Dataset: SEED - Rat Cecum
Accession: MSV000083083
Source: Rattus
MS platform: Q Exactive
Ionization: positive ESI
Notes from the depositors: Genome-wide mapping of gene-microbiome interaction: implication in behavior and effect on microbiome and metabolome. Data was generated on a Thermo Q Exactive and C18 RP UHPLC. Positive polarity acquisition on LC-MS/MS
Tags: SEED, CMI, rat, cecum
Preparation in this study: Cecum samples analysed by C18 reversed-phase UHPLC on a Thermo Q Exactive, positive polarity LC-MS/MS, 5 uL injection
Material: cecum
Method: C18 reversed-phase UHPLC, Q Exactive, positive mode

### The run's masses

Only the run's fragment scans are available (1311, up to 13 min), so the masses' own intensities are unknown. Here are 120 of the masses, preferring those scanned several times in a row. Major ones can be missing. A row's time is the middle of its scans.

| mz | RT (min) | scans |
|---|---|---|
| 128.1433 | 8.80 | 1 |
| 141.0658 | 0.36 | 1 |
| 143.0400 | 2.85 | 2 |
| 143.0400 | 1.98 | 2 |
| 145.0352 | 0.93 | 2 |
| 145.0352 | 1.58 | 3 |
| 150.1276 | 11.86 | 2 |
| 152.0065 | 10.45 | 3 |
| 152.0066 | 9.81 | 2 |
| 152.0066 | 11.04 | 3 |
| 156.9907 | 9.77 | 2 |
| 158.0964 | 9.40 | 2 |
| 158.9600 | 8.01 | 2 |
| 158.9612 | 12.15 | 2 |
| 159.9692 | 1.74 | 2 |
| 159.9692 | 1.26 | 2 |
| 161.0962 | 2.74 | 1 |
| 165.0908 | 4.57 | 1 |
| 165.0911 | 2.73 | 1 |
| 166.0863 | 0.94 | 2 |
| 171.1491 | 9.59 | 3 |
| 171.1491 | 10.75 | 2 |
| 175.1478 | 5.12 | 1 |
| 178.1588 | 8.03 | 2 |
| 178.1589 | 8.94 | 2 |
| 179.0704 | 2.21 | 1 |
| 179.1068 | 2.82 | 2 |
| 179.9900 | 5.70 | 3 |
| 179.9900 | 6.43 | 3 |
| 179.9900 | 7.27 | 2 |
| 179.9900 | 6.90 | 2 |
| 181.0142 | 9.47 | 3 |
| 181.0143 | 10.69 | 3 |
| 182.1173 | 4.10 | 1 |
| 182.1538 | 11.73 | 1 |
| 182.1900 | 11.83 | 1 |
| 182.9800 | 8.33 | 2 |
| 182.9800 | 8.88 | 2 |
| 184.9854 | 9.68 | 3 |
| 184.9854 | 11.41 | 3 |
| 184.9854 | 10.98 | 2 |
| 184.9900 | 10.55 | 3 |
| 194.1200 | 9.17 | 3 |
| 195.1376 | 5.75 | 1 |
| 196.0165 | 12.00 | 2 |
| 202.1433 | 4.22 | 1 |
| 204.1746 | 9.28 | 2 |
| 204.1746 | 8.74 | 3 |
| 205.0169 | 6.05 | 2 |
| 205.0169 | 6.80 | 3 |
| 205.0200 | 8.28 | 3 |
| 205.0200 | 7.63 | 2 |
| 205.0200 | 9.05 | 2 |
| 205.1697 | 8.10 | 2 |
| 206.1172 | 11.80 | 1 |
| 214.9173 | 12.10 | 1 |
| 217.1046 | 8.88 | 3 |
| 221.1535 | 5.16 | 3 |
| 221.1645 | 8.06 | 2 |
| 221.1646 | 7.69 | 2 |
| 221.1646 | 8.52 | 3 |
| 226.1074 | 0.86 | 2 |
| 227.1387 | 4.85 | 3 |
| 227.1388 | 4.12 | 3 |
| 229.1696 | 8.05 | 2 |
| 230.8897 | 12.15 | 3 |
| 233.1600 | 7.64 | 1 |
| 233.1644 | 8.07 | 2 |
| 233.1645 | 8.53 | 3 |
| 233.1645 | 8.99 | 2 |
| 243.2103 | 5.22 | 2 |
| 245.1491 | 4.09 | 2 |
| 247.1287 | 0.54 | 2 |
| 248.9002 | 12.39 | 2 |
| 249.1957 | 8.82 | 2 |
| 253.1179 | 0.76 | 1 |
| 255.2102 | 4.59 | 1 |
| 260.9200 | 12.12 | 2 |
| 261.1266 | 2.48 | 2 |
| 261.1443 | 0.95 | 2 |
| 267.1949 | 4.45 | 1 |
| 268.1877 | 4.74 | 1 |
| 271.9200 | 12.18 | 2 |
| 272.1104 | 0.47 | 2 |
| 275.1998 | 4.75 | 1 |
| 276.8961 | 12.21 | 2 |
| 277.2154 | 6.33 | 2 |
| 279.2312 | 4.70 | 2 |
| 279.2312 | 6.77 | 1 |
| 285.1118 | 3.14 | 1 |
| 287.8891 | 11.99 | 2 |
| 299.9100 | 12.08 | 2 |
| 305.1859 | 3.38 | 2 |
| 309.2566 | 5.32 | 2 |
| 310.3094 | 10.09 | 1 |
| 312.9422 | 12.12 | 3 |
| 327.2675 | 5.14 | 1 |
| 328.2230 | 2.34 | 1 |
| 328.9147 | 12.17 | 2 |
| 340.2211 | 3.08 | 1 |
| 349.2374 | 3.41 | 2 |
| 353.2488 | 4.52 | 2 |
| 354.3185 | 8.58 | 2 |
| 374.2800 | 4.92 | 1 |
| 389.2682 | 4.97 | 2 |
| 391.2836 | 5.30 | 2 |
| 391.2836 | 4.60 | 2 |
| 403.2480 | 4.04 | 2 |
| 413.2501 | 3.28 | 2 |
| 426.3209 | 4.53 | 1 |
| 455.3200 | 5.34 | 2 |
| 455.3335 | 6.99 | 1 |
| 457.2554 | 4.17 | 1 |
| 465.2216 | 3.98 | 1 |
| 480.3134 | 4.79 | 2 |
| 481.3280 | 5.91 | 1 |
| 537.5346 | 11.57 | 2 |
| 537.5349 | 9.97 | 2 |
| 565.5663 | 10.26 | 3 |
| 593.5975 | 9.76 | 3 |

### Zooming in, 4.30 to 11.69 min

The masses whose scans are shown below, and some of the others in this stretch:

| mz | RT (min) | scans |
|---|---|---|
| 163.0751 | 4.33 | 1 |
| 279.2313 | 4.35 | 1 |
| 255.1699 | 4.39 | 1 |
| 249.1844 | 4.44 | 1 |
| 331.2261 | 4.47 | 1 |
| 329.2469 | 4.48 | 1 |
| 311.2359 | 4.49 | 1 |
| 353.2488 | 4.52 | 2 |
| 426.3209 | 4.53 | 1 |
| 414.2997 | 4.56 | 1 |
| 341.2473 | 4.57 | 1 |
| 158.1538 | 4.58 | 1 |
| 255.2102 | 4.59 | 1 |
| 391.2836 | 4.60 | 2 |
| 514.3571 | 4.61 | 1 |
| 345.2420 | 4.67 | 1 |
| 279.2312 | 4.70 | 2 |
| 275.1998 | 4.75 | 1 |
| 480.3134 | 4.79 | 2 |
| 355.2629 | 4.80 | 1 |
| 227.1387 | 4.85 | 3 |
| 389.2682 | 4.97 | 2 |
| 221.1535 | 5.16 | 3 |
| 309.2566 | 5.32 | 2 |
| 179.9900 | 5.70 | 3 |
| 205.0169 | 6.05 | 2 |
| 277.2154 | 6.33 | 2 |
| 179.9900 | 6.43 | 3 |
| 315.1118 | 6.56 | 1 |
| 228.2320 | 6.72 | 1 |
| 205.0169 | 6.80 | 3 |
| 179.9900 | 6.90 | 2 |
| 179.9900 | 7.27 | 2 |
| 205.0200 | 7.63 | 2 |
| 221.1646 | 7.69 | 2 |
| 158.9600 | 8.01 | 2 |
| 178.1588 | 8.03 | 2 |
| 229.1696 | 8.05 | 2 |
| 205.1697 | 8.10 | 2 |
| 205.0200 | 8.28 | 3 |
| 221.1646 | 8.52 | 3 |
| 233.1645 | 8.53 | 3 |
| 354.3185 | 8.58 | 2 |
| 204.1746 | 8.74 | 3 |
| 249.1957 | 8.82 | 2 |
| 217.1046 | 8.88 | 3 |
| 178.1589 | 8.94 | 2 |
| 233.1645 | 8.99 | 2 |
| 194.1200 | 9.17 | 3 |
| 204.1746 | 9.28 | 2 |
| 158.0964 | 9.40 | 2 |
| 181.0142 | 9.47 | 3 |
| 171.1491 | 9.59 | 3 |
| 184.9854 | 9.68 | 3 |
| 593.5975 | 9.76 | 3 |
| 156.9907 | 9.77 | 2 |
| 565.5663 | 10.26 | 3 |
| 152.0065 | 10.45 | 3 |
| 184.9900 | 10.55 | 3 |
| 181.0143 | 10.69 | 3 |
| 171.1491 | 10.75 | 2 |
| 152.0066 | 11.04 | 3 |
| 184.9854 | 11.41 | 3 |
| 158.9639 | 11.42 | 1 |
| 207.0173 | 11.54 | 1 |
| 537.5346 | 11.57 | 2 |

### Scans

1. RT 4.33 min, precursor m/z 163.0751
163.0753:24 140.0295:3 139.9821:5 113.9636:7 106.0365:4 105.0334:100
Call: The ion is C10H11O2+.
Assigned peaks:
  105.0334: C7H5O+ (loss of C3H6O)
  163.0753: precursor
Structure candidates, most likely first:
  3-hydroxypropyl benzoate, O=C(OCCCO)c1ccccc1 as [M+H-H2O]+ (0.05)
  Benzoylacetone, CC(=O)CC(=O)c1ccccc1 as [M+H]+ (0.05)
  Allyl benzoate, C=CCOC(=O)c1ccccc1 as [M+H]+ (0.04)
  none of these (0.86)

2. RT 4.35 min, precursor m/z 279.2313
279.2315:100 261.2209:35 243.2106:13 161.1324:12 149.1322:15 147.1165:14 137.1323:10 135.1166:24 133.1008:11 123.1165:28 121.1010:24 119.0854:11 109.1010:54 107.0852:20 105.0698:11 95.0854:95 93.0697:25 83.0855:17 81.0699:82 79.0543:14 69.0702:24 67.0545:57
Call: The ion is C18H31O2+. Class: Fatty Acyls.
Assigned peaks:
  67.0545: C5H7+
  69.0702: C5H9+
  79.0543: C6H7+
  81.0699: C6H9+
  83.0855: C6H11+
  93.0697: C7H9+
  95.0854: C7H11+
  105.0698: C8H9+
  107.0852: C8H11+
  109.1010: C8H13+
  119.0854: C9H11+
  121.1010: C9H13+
  123.1165: C9H15+
  133.1008: C10H13+
  135.1166: C10H15+
  137.1323: C10H17+
  147.1165: C11H15+
  149.1322: C11H17+
  161.1324: C12H17+
  243.2106: C18H27+ (loss of 2 H2O)
  261.2209: C18H29O+ (loss of H2O)
  279.2315: precursor

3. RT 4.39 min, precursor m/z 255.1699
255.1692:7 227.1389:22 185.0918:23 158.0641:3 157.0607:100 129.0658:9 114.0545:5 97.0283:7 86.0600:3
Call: C13H23N2O3+; most likely C13H22N2O3 as [M+H]+. No structure assigned. Class: Diazines.
Assigned peaks:
  97.0283: C5H5O2+
  114.0545: C5H8NO2+
  129.0658: C5H9N2O2+
  157.0607: C6H9N2O3+ (loss of C7H14)
  185.0918: C8H13N2O3+ (loss of C5H10)
  227.1389: C11H19N2O3+ (loss of C2H4)
  255.1692: precursor
Structure candidates for C13H22N2O3 [M+H]+, most likely first:
  1,5-diethyl-5-pentan-2-yl-1,3-diazinane-2,4,6-trione, CCCC(C)C1(CC)C(=O)NC(=O)N(CC)C1=O (0.13)
  5,5-diethyl-1-pentan-3-yl-1,3-diazinane-2,4,6-trione, CCC(CC)N1C(=O)NC(=O)C(CC)(CC)C1=O (0.04)
  none of these (0.83)

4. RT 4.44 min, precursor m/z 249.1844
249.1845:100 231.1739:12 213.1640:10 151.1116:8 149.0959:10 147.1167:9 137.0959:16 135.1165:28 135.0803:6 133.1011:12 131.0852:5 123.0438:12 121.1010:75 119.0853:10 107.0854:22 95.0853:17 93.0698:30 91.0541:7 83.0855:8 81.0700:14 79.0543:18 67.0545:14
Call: The ion is C16H25O2+.
Assigned peaks:
  67.0545: C5H7+
  79.0543: C6H7+
  81.0700: C6H9+
  83.0855: C6H11+
  91.0541: C7H7+
  93.0698: C7H9+
  95.0853: C7H11+
  107.0854: C8H11+
  119.0853: C9H11+
  121.1010: C9H13+
  123.0438: C7H7O2+
  131.0852: C10H11+
  133.1011: C10H13+
  135.0803: C9H11O+
  135.1165: C10H15+
  137.0959: C9H13O+
  147.1167: C11H15+
  149.0959: C10H13O+
  151.1116: C10H15O+ (loss of C6H10O)
  213.1640: C16H21+ (loss of 2 H2O)
  231.1739: C16H23O+ (loss of H2O)
  249.1845: precursor

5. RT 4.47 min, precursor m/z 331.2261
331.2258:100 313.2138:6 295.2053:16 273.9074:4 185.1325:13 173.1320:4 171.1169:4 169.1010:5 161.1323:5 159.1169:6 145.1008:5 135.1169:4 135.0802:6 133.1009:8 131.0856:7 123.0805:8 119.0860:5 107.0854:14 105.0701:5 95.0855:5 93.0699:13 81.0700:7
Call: The ion is C21H31O3+.
Assigned peaks:
  81.0700: C6H9+
  93.0699: C7H9+
  95.0855: C7H11+
  105.0701: C8H9+
  107.0854: C8H11+
  119.0860: C9H11+
  123.0805: C8H11O+
  131.0856: C10H11+
  133.1009: C10H13+
  135.0802: C9H11O+
  135.1169: C10H15+
  145.1008: C11H13+
  159.1169: C12H15+
  161.1323: C12H17+
  169.1010: C13H13+
  171.1169: C13H15+
  173.1320: C13H17+
  185.1325: C14H17+
  295.2053: C21H27O+ (loss of 2 H2O)
  331.2258: precursor

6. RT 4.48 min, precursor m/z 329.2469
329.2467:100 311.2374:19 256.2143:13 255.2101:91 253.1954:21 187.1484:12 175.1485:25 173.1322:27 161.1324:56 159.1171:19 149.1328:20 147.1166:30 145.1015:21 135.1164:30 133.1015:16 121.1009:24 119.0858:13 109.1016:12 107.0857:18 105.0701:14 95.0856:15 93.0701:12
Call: The ion is C22H33O2+.
Assigned peaks:
  93.0701: C7H9+
  95.0856: C7H11+
  105.0701: C8H9+
  107.0857: C8H11+
  109.1016: C8H13+
  119.0858: C9H11+
  121.1009: C9H13+
  133.1015: C10H13+
  135.1164: C10H15+
  145.1015: C11H13+
  147.1166: C11H15+
  149.1328: C11H17+
  159.1171: C12H15+
  161.1324: C12H17+
  173.1322: C13H17+
  175.1485: C13H19+
  187.1484: C14H19+
  253.1954: C19H25+ (loss of C3H8O2)
  255.2101: C19H27+ (loss of C3H6O2)
  311.2374: C22H31O+ (loss of H2O)
  329.2467: precursor

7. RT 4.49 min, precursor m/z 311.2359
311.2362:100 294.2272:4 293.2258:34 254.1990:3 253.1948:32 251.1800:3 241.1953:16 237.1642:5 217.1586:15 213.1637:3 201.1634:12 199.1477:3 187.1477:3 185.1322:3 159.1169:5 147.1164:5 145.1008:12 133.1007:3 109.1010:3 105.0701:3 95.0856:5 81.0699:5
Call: The ion is C22H31O+.
Assigned peaks:
  81.0699: C6H9+
  95.0856: C7H11+
  105.0701: C8H9+
  109.1010: C8H13+
  133.1007: C10H13+
  145.1008: C11H13+
  147.1164: C11H15+
  159.1169: C12H15+
  185.1322: C14H17+
  187.1477: C14H19+
  199.1477: C15H19+
  201.1634: C15H21+
  213.1637: C16H21+ (loss of C6H10O)
  217.1586: C15H21O+ (loss of C7H10)
  237.1642: C18H21+ (loss of C4H10O)
  241.1953: C18H25+ (loss of C4H6O)
  251.1800: C19H23+ (loss of C3H8O)
  253.1948: C19H25+ (loss of C3H6O)
  293.2258: C22H29+ (loss of H2O)
  311.2362: precursor

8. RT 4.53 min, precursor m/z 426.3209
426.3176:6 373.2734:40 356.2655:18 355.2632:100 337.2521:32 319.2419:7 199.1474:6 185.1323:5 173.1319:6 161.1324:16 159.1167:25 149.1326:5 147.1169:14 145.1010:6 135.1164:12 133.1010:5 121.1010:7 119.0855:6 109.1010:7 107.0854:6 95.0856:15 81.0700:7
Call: Likely Muricholic acid, CC(CCC(=O)O)C1CCC2C3C(O)C(O)C4CC(O)CCC4(C)C3CCC12C (C24H40O5, [M+NH4]+).
Assigned peaks:
  81.0700: C6H9+
  95.0856: C7H11+
  107.0854: C8H11+
  109.1010: C8H13+
  119.0855: C9H11+
  121.1010: C9H13+
  133.1010: C10H13+
  135.1164: C10H15+
  145.1010: C11H13+
  147.1169: C11H15+
  149.1326: C11H17+
  159.1167: C12H15+
  161.1324: C12H17+
  173.1319: C13H17+
  185.1323: C14H17+
  199.1474: C15H19+
  337.2521: C24H33O+
  355.2632: C24H35O2+
  373.2734: C24H37O3+ (loss of 2 H2O + NH3)
  426.3176: precursor
Structure candidates for C24H40O5 [M+NH4]+, most likely first:
  Muricholic acid, CC(CCC(=O)O)C1CCC2C3C(O)C(O)C4CC(O)CCC4(C)C3CCC12C (0.72)
  CC(CCC(=O)O)C1CCC2C3C(O)CC4CC(O)CCC4(C)C3C(O)CC12C (0.05)
  none of these (0.23)

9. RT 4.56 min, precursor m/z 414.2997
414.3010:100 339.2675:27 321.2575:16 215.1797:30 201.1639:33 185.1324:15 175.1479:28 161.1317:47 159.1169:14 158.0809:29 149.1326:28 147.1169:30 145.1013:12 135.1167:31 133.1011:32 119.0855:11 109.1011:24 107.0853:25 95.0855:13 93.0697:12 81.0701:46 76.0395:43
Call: [M+H-2H2O]+, C26H43NO5, CC(CCC(=O)NCC(=O)O)C1CCC2C3C(O)CC4CC(O)CCC4(C)C3CCC12C, Glycoursodeoxycholic acid [level 2] Regioisomers cannot be ruled out by MS2.
Assigned peaks:
  76.0395: C2H6NO2+
  81.0701: C6H9+
  93.0697: C7H9+
  95.0855: C7H11+
  107.0853: C8H11+
  109.1011: C8H13+
  119.0855: C9H11+
  133.1011: C10H13+
  135.1167: C10H15+
  145.1013: C11H13+
  147.1169: C11H15+
  149.1326: C11H17+
  158.0809: C7H12NO3+ (piece *C(C)CCC(=O)NCC(=O)O)
  159.1169: C12H15+
  161.1317: C12H17+
  175.1479: C13H19+
  185.1324: C14H17+
  201.1639: C15H21+
  215.1797: C16H23+
  321.2575: C24H33+ (loss of C2H7NO3)
  339.2675: C24H35O+ (loss of C2H5NO2)
  414.3010: precursor

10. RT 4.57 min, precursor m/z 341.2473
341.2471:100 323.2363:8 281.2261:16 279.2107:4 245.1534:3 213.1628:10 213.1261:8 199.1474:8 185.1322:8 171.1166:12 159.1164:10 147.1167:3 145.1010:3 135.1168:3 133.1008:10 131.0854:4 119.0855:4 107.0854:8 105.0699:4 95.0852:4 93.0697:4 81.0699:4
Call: C23H33O2+; most likely C23H36O4 as [M+H-2H2O]+. No structure assigned.
Assigned peaks:
  81.0699: C6H9+
  93.0697: C7H9+
  95.0852: C7H11+
  105.0699: C8H9+
  107.0854: C8H11+
  119.0855: C9H11+
  131.0854: C10H11+
  133.1008: C10H13+
  135.1168: C10H15+
  145.1010: C11H13+
  147.1167: C11H15+
  159.1164: C12H15+
  171.1166: C13H15+
  185.1322: C14H17+
  199.1474: C15H19+
  213.1628: C16H21+
  245.1534: C16H21O2+ (loss of C7H12)
  279.2107: C21H27+ (loss of C2H6O2)
  281.2261: C21H29+ (loss of C2H4O2)
  323.2363: C23H31O+ (loss of H2O)
  341.2471: precursor
Structure candidates for C23H36O4 [M+H-2H2O]+, most likely first:
  CC(CC(=O)O)C1CCC2C3C=CC4CC(O)CCC4(C)C3CC(O)C12C (0.08)
  CC(CC(=O)O)C1C=CC2C3C(O)CC4CC(O)CCC4(C)C3CCC12C (in silico) (0.03)
  none of these (0.89)

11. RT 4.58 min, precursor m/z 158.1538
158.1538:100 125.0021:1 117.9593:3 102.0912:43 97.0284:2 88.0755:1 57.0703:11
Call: C9H20NO+; most likely C9H19NO as [M+H]+. No structure assigned.
Assigned peaks:
  57.0703: C4H9+
  102.0912: C5H12NO+ (loss of C4H8)
  158.1538: precursor

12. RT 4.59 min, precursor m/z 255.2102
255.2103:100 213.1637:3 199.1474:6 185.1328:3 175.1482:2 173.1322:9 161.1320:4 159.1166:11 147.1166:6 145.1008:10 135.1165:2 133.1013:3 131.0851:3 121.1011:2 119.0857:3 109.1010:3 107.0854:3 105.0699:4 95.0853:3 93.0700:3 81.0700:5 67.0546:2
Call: The ion is C19H27+.
Assigned peaks:
  67.0546: C5H7+
  81.0700: C6H9+
  93.0700: C7H9+
  95.0853: C7H11+
  105.0699: C8H9+
  107.0854: C8H11+
  109.1010: C8H13+
  119.0857: C9H11+
  121.1011: C9H13+
  131.0851: C10H11+
  133.1013: C10H13+
  135.1165: C10H15+
  145.1008: C11H13+
  147.1166: C11H15+
  159.1166: C12H15+ (loss of C7H12)
  161.1320: C12H17+ (loss of C7H10)
  173.1322: C13H17+ (loss of C6H10)
  175.1482: C13H19+ (loss of C6H8)
  185.1328: C14H17+ (loss of C5H10)
  199.1474: C15H19+ (loss of C4H8)
  213.1637: C16H21+ (loss of C3H6)
  255.2103: precursor
Structure candidates for C19H30O2 [M+H-2H2O]+, most likely first:
  CC12C=CCC1C1C(O)CC3CC(O)CCC3(C)C1CC2 (0.10)
  none of these (0.90)

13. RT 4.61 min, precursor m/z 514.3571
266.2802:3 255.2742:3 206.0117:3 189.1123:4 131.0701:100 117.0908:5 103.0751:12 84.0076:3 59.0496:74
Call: C24H52NO10+; most likely C24H48O10 as [M+NH4]+. No structure assigned.
Assigned peaks:
  59.0496: C3H7O+
  103.0751: C5H11O2+
  117.0908: C6H13O2+
  131.0701: C6H11O3+
  189.1123: C9H17O4+
Structure candidates for C24H48O10 [M+NH4]+, most likely first:
  CC(O)COC(C)COC(C)COC(C)COC(C)COC(C)COC(C)COC(C)C(=O)O (in silico) (0.16)
  CC(O)COC(C)COC(C)COC(C)C(=O)OC(C)COC(C)COC(C)COC(C)CO (0.08)
  CC(O)COC(C)COC(C)COC(C)COC(C)COC(C)COC(C)COCCC(=O)O (0.04)
  none of these (0.72)

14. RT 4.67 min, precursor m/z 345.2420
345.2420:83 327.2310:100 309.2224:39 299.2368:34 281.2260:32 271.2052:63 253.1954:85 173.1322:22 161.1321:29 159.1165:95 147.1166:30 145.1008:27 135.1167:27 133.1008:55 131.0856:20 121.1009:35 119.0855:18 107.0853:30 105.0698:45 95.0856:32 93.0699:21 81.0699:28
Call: The ion is C22H33O3+.
Assigned peaks:
  81.0699: C6H9+
  93.0699: C7H9+
  95.0856: C7H11+
  105.0698: C8H9+
  107.0853: C8H11+
  119.0855: C9H11+
  121.1009: C9H13+
  131.0856: C10H11+
  133.1008: C10H13+
  135.1167: C10H15+
  145.1008: C11H13+
  147.1166: C11H15+
  159.1165: C12H15+
  161.1321: C12H17+
  173.1322: C13H17+
  253.1954: C19H25+ (loss of C3H8O3)
  271.2052: C19H27O+ (loss of C3H6O2)
  281.2260: C21H29+ (loss of CH2O2 + H2O)
  299.2368: C21H31O+ (loss of CH2O2)
  309.2224: C22H29O+ (loss of 2 H2O)
  327.2310: C22H31O2+ (loss of H2O)
  345.2420: precursor
Structure candidates, most likely first:
  Dinorhyocholic acid, CC(C(=O)O)C1CCC2C3C(O)C(O)C4CC(O)CCC4(C)C3CCC12C as [M+H-2H2O]+ (0.17)
  CC1C(=O)OC2CC3C4CCC5CC6OC6CC5(C)C4CCC3(C)C21 as [M+H]+ (0.09)
  CC1C(=O)OC2CC3C4CCC5CC(O)C(O)CC5(C)C4CCC3(C)C21 as [M+H-H2O]+ (0.07)
  CC(C(=O)O)C1CCC2C3CC(=O)C45CC4CCC5(C)C3CCC12C as [M+H]+ (0.04)
  CC1C(=O)OC2CC3C4CCC5CC(=O)CCC5(C)C4CCC3(C)C21 as [M+H]+ (0.04)
  none of these (0.59)

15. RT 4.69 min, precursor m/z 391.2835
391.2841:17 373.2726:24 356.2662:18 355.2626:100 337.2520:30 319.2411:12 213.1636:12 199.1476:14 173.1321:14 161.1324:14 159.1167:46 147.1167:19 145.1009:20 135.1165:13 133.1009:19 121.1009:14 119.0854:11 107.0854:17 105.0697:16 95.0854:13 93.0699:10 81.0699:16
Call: Elutes with scan 8, and together they fit one molecule, C24H40O5, as [M+NH4]+ there and [M+H-H2O]+ here. The ion is then C24H39O4+.
Assigned peaks:
  81.0699: C6H9+
  93.0699: C7H9+
  95.0854: C7H11+
  105.0697: C8H9+
  107.0854: C8H11+
  119.0854: C9H11+
  121.1009: C9H13+
  133.1009: C10H13+
  135.1165: C10H15+
  145.1009: C11H13+
  147.1167: C11H15+
  159.1167: C12H15+
  161.1324: C12H17+
  173.1321: C13H17+
  199.1476: C15H19+
  213.1636: C16H21+
  319.2411: C24H31+
  337.2520: C24H33O+ (loss of 3 H2O)
  355.2626: C24H35O2+ (loss of 2 H2O)
  373.2726: C24H37O3+ (loss of H2O)
  391.2841: precursor
Structure candidates for C24H38O4 [M+H]+, most likely first:
  CC(CCC(=O)O)C1CCC2C3CC(=O)C4CC(O)CCC4(C)C3CCC12C (0.09)
  3beta,7beta-Dihydroxychol-5-en-24-oic Acid, CC(CCC(=O)O)C1CCC2C3C(O)C=C4CC(O)CCC4(C)C3CCC12C (0.05)
  none of these (0.86)

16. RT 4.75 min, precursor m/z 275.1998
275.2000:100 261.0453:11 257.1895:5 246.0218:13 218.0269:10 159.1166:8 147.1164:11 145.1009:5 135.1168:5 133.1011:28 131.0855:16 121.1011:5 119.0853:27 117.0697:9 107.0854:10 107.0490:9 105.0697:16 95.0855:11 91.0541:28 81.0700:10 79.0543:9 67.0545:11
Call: The ion is C18H27O2+.
Assigned peaks:
  67.0545: C5H7+
  79.0543: C6H7+
  81.0700: C6H9+
  91.0541: C7H7+
  95.0855: C7H11+
  105.0697: C8H9+
  107.0490: C7H7O+
  107.0854: C8H11+
  117.0697: C9H9+
  119.0853: C9H11+
  121.1011: C9H13+
  131.0855: C10H11+
  133.1011: C10H13+
  135.1168: C10H15+
  145.1009: C11H13+
  147.1164: C11H15+
  159.1166: C12H15+
  257.1895: C18H25O+ (loss of H2O)
  275.2000: precursor

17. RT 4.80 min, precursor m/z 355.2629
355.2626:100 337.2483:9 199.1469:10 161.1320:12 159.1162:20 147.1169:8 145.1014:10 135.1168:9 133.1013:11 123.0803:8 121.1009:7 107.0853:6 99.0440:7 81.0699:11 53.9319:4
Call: The ion is C24H35O2+. Class: Steroids and steroid derivatives.
Assigned peaks:
  81.0699: C6H9+
  99.0440: C5H7O2+
  107.0853: C8H11+
  121.1009: C9H13+
  123.0803: C8H11O+
  133.1013: C10H13+
  135.1168: C10H15+
  145.1014: C11H13+
  147.1169: C11H15+
  159.1162: C12H15+
  161.1320: C12H17+
  355.2626: precursor

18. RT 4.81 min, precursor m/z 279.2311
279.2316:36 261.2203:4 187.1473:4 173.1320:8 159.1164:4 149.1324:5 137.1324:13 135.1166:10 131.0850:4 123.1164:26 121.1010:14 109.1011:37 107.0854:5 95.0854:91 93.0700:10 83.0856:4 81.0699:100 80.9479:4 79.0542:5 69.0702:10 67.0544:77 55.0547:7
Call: The ion is C18H31O2+.
Assigned peaks:
  55.0547: C4H7+
  67.0544: C5H7+
  69.0702: C5H9+
  79.0542: C6H7+
  81.0699: C6H9+
  93.0700: C7H9+
  95.0854: C7H11+
  107.0854: C8H11+
  109.1011: C8H13+
  121.1010: C9H13+
  123.1164: C9H15+
  131.0850: C10H11+
  135.1166: C10H15+
  137.1324: C10H17+
  149.1324: C11H17+
  279.2316: precursor

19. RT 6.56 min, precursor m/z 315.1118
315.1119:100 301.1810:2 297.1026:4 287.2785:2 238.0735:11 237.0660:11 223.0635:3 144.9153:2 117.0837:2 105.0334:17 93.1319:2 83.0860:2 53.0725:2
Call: C20H15N2O2+; most likely C20H14N2O2 as [M+H]+. No structure assigned.
Assigned peaks:
  105.0334: C7H5O+
  223.0635: C14H9NO2+•
  237.0660: C14H9N2O2+ (loss of C6H6)
  238.0735: C14H10N2O2+•
  297.1026: C20H13N2O+ (loss of H2O)
  315.1119: precursor
Structure candidates for C20H14N2O2 [M+H]+, most likely first:
  1-amino-4-anilinoanthracene-9,10-dione, Nc1ccc(Nc2ccccc2)c2c1C(=O)c1ccccc1C2=O (0.48)
  none of these (0.52)

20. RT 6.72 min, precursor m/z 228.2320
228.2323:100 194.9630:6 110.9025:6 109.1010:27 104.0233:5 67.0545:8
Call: The ion is C14H30NO+.
Assigned peaks:
  67.0545: C5H7+
  109.1010: C8H13+
  228.2323: precursor

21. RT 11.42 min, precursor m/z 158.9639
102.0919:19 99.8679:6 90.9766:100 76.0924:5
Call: Likely salt cluster ion.

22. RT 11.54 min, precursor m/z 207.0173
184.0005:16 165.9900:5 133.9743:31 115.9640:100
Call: Likely inorganic or metal-containing ion.

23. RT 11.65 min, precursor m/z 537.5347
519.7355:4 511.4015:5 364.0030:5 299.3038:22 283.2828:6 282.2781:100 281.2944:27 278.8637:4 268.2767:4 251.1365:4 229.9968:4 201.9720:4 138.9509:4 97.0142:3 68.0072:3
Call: C34H69N2O2+; most likely C34H68N2O2 as [M+H]+. No structure assigned. This scan alone may not settle the call.
Assigned peaks:
  281.2944: C18H37N2+
  282.2781: C18H36NO+

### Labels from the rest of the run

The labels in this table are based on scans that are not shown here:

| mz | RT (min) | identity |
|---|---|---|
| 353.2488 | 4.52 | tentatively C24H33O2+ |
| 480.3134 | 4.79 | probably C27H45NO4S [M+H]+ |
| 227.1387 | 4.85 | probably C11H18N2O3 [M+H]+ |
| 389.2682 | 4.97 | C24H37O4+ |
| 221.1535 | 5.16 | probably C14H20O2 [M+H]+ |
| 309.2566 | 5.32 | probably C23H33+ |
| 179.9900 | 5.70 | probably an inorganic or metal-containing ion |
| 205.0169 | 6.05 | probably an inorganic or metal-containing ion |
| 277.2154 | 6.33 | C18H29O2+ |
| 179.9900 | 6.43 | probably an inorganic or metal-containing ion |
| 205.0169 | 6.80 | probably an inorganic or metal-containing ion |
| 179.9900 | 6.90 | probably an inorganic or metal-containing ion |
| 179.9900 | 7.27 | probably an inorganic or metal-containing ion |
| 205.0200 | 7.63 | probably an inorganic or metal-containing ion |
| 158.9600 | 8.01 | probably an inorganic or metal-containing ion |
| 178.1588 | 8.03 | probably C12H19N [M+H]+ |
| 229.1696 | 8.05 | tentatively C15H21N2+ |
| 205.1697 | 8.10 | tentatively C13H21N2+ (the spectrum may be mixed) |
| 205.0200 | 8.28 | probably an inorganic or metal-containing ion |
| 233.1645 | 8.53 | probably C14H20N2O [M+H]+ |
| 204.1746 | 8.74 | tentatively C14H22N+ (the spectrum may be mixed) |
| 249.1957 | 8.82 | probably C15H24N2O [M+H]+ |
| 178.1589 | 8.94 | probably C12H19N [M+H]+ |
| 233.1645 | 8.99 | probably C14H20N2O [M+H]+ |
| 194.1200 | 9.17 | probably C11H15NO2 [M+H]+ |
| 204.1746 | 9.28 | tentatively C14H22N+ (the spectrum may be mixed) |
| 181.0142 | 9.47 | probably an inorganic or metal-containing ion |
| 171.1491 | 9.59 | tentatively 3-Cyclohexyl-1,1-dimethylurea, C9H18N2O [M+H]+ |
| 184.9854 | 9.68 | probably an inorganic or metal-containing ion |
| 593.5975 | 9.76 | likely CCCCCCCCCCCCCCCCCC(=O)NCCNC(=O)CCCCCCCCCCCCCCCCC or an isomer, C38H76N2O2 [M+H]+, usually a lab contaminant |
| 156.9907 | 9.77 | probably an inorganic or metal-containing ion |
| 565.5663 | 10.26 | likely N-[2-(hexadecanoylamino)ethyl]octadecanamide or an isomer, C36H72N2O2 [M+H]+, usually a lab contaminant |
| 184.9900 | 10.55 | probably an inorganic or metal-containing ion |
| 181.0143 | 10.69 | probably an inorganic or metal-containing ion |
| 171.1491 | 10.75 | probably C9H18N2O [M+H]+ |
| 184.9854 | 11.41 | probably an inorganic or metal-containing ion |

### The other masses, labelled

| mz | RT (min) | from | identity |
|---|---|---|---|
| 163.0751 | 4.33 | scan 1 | C10H11O2+ |
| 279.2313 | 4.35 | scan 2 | C18H31O2+ |
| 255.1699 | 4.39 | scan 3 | probably C13H22N2O3 [M+H]+ |
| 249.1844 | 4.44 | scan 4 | C16H25O2+ |
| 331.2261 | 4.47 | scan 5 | C21H31O3+ |
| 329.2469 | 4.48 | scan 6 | C22H33O2+ |
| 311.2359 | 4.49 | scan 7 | C22H31O+ |
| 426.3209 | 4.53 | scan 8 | likely Muricholic acid, C24H40O5 [M+NH4]+ |
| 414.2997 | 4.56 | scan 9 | putatively Glycoursodeoxycholic acid, C26H43NO5 [M+H-2H2O]+ |
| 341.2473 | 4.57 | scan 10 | probably C23H36O4 [M+H-2H2O]+ |
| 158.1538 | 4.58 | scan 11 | probably C9H19NO [M+H]+ |
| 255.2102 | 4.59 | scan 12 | C19H27+ |
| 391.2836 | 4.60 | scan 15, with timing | probably [M+H-H2O]+ of the molecule that gives 426.3209 (likely Muricholic acid) |
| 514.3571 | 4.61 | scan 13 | probably C24H48O10 [M+NH4]+ |
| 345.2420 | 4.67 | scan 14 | C22H33O3+ |
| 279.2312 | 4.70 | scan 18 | C18H31O2+ |
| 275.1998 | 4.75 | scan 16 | C18H27O2+ |
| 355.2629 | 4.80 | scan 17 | C24H35O2+ |
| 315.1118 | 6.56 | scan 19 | probably C20H14N2O2 [M+H]+ |
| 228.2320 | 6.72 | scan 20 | C14H30NO+ |
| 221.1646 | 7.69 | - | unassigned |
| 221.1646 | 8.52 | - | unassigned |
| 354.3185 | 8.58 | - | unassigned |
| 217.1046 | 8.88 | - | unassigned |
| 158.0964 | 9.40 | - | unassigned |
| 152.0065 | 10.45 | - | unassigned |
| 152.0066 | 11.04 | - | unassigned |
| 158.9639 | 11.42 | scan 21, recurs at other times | probably a salt cluster ion (perhaps background, or a peak's tail) |
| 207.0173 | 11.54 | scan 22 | probably an inorganic or metal-containing ion |
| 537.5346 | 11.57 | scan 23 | probably C34H68N2O2 [M+H]+ |

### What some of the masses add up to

- At 4.53 min, 2 masses probably come from one molecule, likely Muricholic acid (C24H40O5): 426.3209 [M+NH4]+ and 391.2836 [M+H-H2O]+.